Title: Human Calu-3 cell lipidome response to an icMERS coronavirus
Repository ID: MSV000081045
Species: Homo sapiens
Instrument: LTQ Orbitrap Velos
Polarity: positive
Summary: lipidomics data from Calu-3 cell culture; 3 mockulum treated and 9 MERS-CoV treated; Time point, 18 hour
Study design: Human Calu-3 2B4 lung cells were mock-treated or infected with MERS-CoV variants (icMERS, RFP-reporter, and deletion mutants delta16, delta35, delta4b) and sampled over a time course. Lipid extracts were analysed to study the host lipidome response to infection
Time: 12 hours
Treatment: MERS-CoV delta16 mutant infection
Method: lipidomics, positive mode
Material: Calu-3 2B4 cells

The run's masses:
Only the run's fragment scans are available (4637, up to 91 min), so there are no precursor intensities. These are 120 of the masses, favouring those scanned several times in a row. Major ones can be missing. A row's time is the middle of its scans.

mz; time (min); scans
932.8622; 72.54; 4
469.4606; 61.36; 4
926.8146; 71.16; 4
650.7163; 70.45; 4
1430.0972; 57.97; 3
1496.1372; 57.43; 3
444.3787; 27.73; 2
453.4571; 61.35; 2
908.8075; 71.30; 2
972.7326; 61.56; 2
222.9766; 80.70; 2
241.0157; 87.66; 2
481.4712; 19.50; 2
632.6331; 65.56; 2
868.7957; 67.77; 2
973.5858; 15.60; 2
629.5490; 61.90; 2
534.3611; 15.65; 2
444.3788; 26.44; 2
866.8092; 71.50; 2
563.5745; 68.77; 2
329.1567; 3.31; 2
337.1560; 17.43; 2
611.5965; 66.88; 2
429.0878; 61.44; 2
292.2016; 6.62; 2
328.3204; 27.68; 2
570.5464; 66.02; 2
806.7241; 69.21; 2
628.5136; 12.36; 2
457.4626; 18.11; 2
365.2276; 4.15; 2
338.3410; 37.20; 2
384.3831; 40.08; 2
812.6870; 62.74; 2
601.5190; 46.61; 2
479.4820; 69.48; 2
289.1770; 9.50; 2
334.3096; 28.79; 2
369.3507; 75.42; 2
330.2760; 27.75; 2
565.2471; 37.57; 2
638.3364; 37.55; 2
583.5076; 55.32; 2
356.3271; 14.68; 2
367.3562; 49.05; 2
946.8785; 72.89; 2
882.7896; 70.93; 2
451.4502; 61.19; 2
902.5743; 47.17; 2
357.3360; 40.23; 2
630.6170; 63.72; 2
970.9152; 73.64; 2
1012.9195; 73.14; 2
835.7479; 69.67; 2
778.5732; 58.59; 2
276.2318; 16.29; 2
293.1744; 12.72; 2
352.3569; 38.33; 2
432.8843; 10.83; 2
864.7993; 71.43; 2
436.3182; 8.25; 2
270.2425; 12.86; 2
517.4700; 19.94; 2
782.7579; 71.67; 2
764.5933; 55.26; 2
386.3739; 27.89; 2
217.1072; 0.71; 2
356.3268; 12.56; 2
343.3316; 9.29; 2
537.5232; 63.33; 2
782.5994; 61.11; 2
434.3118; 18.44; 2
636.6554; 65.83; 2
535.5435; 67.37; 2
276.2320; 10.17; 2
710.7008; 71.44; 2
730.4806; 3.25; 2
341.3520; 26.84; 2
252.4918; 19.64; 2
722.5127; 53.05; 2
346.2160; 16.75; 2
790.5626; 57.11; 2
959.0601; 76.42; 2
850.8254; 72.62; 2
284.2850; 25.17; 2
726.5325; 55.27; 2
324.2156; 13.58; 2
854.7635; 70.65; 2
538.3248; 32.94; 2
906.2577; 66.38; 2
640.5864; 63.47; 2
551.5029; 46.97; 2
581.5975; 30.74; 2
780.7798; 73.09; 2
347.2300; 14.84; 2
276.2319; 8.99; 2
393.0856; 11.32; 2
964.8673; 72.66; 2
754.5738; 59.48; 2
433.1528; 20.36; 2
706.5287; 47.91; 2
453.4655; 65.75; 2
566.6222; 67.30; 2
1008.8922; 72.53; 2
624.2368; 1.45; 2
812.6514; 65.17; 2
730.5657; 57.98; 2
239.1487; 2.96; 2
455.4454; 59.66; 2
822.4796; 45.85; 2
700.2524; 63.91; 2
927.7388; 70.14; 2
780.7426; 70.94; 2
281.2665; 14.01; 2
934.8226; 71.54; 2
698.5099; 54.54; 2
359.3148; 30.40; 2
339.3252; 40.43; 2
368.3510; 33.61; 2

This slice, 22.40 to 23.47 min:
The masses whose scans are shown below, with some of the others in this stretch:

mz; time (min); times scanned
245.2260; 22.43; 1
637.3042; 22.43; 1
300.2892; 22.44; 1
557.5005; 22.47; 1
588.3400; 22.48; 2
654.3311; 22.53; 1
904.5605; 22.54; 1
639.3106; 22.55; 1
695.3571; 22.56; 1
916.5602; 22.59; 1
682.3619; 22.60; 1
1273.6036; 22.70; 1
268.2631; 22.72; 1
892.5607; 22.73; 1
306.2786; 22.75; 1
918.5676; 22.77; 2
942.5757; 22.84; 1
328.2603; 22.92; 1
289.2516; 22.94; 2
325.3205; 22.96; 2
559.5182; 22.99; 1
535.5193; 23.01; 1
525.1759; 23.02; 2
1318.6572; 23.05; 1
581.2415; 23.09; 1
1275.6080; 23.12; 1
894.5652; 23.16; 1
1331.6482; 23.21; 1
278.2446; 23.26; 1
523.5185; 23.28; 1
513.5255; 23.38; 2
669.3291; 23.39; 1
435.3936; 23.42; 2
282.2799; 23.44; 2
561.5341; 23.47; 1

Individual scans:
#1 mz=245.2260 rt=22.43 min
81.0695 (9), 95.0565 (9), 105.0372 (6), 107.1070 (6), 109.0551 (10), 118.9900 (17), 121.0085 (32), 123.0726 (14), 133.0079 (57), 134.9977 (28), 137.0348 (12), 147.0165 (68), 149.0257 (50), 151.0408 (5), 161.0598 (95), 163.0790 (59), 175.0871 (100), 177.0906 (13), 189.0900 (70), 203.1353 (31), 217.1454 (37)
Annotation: Ion formula probably C18H29+. Possibly formed in the source. Much of the strong signal is not assigned to this ion.

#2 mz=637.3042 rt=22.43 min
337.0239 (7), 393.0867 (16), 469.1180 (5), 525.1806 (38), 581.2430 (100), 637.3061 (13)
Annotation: Neutral losses: C4H8 to 581.2430. Ranked ion formulas (unconfirmed): C27H50NaO15+ 0.48. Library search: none.

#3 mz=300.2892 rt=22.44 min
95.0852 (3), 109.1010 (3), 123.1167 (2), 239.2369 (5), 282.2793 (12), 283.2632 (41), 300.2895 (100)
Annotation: [M+H]+ of C18H37NO2; probably Palmitoylethanolamide, CCCCCCCCCCCCCCCC(=O)NCCO or a near isomer. Likely class: Organonitrogen compounds.
Annotated peaks: 95.0852 = C7H11+ | 109.1010 = C8H13+ | 123.1167 = C9H15+ | 239.2369 = C16H31O+ (C2H7NO lost) | 282.2793 = C18H36NO+ (H2O lost) | 283.2632 = C18H35O2+ (NH3 lost) | 300.2895 = C18H38NO2+ (precursor)

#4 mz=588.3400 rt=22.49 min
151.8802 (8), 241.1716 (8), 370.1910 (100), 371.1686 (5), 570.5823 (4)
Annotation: Likely CC(C)(C)c1cc(Cn2c(=O)[nH]c(=O)n(Cc3cc(C(C)(C)C)c(O)c(C(C)(C)C)c3)c2=O)cc(C(C)(C)C)c1O (C33H47N3O5, [M+Na]+). Likely class: Benzene and substituted derivatives. This scan alone may not settle the call.
Candidates for C33H47N3O5 [M+Na]+, with the chance of each: CC(C)(C)c1cc(Cn2c(=O)[nH]c(=O)n(Cc3cc(C(C)(C)C)c(O)c(C(C)(C)C)c3)c2=O)cc(C(C)(C)C)c1O 0.71 | none of these 0.29
Annotated peaks: 370.1910 = C24H27NaO2+•

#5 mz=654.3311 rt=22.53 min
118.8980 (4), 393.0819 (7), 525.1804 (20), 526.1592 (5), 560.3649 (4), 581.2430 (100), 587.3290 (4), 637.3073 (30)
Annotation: Ion formula probably C33H54NO8P2+.
Candidates for C33H50O8P2 [M+NH4]+, with the chance of each: CC(C)(C)c1ccc(OP2(=O)OCC3(CO2)COP(=O)(Oc2ccc(C(C)(C)C)cc2C(C)(C)C)OC3)c(C(C)(C)C)c1 0.33 | none of these 0.67
Annotated peaks: 525.1804 = C25H35O8P2+ | 581.2430 = C29H43O8P2+ (C4H11N lost) | 637.3073 = C33H51O8P2+ (NH3 lost)

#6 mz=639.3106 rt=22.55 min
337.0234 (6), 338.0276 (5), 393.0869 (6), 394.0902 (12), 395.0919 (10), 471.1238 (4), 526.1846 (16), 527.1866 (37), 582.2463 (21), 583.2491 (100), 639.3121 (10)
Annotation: Neutral losses: C4H8 to 583.2491. Ranked ion formulas (unconfirmed): C31H47N2O12+ 0.09. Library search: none.

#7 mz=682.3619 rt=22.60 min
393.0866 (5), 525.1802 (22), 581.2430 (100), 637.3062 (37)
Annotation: Neutral losses: C2H7N to 637.3062. Ranked ion formulas (unconfirmed): C35H56NO10S+ 0.28; C31H56NO15+ 0.25. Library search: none.

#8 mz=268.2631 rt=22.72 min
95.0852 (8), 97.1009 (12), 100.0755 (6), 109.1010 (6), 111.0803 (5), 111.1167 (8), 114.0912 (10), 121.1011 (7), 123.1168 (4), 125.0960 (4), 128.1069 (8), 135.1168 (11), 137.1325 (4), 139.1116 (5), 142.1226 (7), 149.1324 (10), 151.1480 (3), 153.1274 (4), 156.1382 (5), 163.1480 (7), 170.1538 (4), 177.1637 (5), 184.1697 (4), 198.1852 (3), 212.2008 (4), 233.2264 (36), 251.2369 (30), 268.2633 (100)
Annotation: A weak lead: FA 17:1 amide, C17H33NO, [M+H]+.
Annotated peaks: 95.0852 = C7H11+ | 97.1009 = C7H13+ | 100.0755 = C5H10NO+ | 109.1010 = C8H13+ | 111.0803 = C7H11O+ | 111.1167 = C8H15+ | 114.0912 = C6H12NO+ | 121.1011 = C9H13+ | 123.1168 = C9H15+ | 125.0960 = C8H13O+ | 128.1069 = C7H14NO+ | 135.1168 = C10H15+ | 137.1325 = C10H17+ | 139.1116 = C9H15O+ | 142.1226 = C8H16NO+ | 151.1480 = C11H19+ | 153.1274 = C10H17O+ | 156.1382 = C9H18NO+ | 170.1538 = C10H20NO+ (C7H14 lost) | 184.1697 = C11H22NO+ (C6H12 lost) | 198.1852 = C12H24NO+ (C5H10 lost) | 212.2008 = C13H26NO+ (C4H8 lost) | 233.2264 = C17H29+ (H2O + NH3 lost) | 251.2369 = C17H31O+ (NH3 lost) | 268.2633 = C17H34NO+ (precursor)

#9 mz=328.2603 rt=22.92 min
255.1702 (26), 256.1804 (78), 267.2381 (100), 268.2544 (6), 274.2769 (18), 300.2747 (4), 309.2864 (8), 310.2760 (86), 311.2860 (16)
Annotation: Composition C20H35NNaO+; not identified further. This ion alone may not settle the call.

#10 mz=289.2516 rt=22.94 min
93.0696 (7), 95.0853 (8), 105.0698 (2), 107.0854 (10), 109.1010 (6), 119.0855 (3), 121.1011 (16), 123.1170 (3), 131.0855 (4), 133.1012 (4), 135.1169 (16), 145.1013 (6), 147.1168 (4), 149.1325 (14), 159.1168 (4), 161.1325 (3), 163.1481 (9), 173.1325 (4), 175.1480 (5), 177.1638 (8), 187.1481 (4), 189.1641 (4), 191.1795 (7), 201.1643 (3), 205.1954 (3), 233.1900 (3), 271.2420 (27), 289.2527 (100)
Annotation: Ion C20H33O+, likely [M+H]+ of C20H32O; structure open.
Annotated peaks: 93.0696 = C7H9+ | 95.0853 = C7H11+ | 105.0698 = C8H9+ | 107.0854 = C8H11+ | 109.1010 = C8H13+ | 119.0855 = C9H11+ | 121.1011 = C9H13+ | 123.1170 = C9H15+ | 131.0855 = C10H11+ | 133.1012 = C10H13+ | 135.1169 = C10H15+ | 145.1013 = C11H13+ | 147.1168 = C11H15+ | 149.1325 = C11H17+ | 159.1168 = C12H15+ | 161.1325 = C12H17+ | 163.1481 = C12H19+ | 173.1325 = C13H17+ | 175.1480 = C13H19+ | 177.1638 = C13H21+ | 187.1481 = C14H19+ | 189.1641 = C14H21+ | 191.1795 = C14H23+ (C6H10O lost) | 201.1643 = C15H21+ (C5H12O lost) | 205.1954 = C15H25+ (C5H8O lost) | 233.1900 = C16H25O+ (C4H8 lost) | 271.2420 = C20H31+ (H2O lost) | 289.2527 = C20H33O+ (precursor)

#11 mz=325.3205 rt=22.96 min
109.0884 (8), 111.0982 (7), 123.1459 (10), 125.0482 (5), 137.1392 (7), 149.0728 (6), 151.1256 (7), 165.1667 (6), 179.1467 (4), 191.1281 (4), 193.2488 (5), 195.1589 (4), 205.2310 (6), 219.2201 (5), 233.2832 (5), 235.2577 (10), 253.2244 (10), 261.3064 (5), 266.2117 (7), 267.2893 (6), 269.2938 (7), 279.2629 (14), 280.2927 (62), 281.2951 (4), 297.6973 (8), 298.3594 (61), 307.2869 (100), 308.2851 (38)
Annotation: Ion formula probably C20H41N2O+. This scan alone may not settle the call.

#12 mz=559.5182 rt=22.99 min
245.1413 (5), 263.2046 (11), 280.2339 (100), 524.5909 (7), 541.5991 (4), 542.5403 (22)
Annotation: Ion formula probably C36H67N2O2+. This scan alone may not settle the call. Much of the strong signal is not assigned to this ion.

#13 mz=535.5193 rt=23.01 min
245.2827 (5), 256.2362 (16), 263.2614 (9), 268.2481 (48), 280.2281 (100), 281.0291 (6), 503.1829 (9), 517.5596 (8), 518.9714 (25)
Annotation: Ion formula probably C34H67N2O2+. This ion alone may not settle the call.
Annotated peaks: 280.2281 = C17H30NO2+

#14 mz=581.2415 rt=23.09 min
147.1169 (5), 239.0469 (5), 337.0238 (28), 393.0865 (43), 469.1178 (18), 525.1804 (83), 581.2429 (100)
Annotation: Neutral losses: C4H8 to 525.1804. Small ions: 147.1169 C11H15+. Ranked ion formulas (unconfirmed): C29H43O8P2+ 0.21; C23H42NaO15+ 0.13. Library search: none.

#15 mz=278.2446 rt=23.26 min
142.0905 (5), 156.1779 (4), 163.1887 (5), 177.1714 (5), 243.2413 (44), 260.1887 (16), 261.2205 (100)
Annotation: Ion formula probably C16H33NNaO+. This ion alone may not settle the call.

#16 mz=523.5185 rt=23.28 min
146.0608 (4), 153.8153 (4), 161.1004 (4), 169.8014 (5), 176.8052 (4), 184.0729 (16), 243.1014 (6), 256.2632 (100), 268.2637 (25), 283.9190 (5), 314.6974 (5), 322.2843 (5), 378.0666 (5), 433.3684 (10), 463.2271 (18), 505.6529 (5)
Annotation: Tentatively N-[(hexadecanoylamino)methyl]hexadecanamide, CCCCCCCCCCCCCCCC(=O)NCNC(=O)CCCCCCCCCCCCCCC or a related isomer (C33H66N2O2, [M+H]+). This scan alone may not settle the call.
Annotated peaks: 256.2632 = C16H34NO+ | 268.2637 = C17H34NO+

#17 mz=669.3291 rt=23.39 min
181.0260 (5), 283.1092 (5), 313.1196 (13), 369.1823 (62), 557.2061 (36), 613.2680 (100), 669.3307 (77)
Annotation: Neutral losses: C4H8 to 613.2680. Ranked ion formulas (unconfirmed): C41H46N2NaO5+ 0.53. If right, neutral C41H46N2O5, [M+Na]+. Assuming C41H46N2NaO5+: peaks explained: 613.2680 C37H38N2NaO5+, 557.2061 C33H30N2NaO5+, 369.1823 C24H26NaO2+, 313.1196 C20H18NaO2+, 283.1092 C19H16NaO+, 181.0260 C10H6NaO2+. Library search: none.

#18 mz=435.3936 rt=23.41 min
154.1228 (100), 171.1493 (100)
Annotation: Composition C27H51N2O2+; not identified further.
Annotated peaks: 154.1228 = C9H16NO+ | 171.1493 = C9H19N2O+

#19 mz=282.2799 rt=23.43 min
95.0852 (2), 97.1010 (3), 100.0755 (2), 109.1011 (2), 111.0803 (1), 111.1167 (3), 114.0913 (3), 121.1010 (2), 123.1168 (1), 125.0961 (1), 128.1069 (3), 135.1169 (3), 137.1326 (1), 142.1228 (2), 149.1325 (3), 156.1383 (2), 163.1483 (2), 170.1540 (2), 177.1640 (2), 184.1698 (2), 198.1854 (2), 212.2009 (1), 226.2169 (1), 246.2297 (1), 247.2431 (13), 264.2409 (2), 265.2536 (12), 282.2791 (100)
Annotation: Composition C18H36NO+; not identified further. This scan alone may not settle the call.
Annotated peaks: 95.0852 = C7H11+ | 97.1010 = C7H13+ | 100.0755 = C5H10NO+ | 109.1011 = C8H13+ | 111.0803 = C7H11O+ | 111.1167 = C8H15+ | 114.0913 = C6H12NO+ | 121.1010 = C9H13+ | 123.1168 = C9H15+ | 125.0961 = C8H13O+ | 128.1069 = C7H14NO+ | 135.1169 = C10H15+ | 137.1326 = C10H17+ | 142.1228 = C8H16NO+ | 149.1325 = C11H17+ | 156.1383 = C9H18NO+ | 170.1540 = C10H20NO+ | 184.1698 = C11H22NO+ (C7H14 lost) | 198.1854 = C12H24NO+ (C6H12 lost) | 212.2009 = C13H26NO+ (C5H10 lost) | 226.2169 = C14H28NO+ (C4H8 lost) | 282.2791 = C18H36NO+ (precursor)

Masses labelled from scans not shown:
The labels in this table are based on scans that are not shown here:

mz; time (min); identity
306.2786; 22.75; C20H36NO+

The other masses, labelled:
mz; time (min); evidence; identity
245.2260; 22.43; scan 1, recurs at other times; tentatively C18H29+ (the spectrum may be mixed) (perhaps background, or a peak's tail)
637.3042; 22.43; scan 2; no label
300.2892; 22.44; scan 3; likely Palmitoylethanolamide or an isomer, C18H37NO2 [M+H]+
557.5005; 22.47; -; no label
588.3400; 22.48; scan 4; likely CC(C)(C)c1cc(Cn2c(=O)[nH]c(=O)n(Cc3cc(C(C)(C)C)c(O)c(C(C)(C)C)c3)c2=O)cc(C(C)(C)C)c1O, C33H47N3O5 [M+Na]+, usually a lab contaminant
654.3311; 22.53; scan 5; tentatively C33H54NO8P2+
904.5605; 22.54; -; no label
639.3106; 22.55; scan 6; no label
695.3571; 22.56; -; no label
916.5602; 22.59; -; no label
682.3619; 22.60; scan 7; no label
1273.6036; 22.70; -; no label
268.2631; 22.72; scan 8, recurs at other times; tentatively FA 17:1 amide, C17H33NO [M+H]+, usually a lab contaminant (perhaps background, or a peak's tail)
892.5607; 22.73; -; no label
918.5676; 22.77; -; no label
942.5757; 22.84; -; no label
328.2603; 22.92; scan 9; probably C20H35NNaO+
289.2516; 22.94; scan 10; probably C20H32O [M+H]+
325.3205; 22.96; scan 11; tentatively C20H41N2O+
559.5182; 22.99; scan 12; tentatively C36H67N2O2+ (the spectrum may be mixed)
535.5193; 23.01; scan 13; tentatively C34H67N2O2+
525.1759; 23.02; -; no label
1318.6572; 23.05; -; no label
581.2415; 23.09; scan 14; no label
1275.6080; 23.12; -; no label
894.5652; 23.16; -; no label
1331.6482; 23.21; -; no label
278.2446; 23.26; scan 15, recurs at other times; tentatively C16H33NNaO+ (perhaps background, or a peak's tail)
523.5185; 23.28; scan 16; tentatively N-[(hexadecanoylamino)methyl]hexadecanamide or an isomer, C33H66N2O2 [M+H]+, usually a lab contaminant
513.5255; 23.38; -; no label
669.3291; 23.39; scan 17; no label
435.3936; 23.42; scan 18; C27H51N2O2+
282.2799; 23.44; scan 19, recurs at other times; probably C18H36NO+ (perhaps background, or a peak's tail)
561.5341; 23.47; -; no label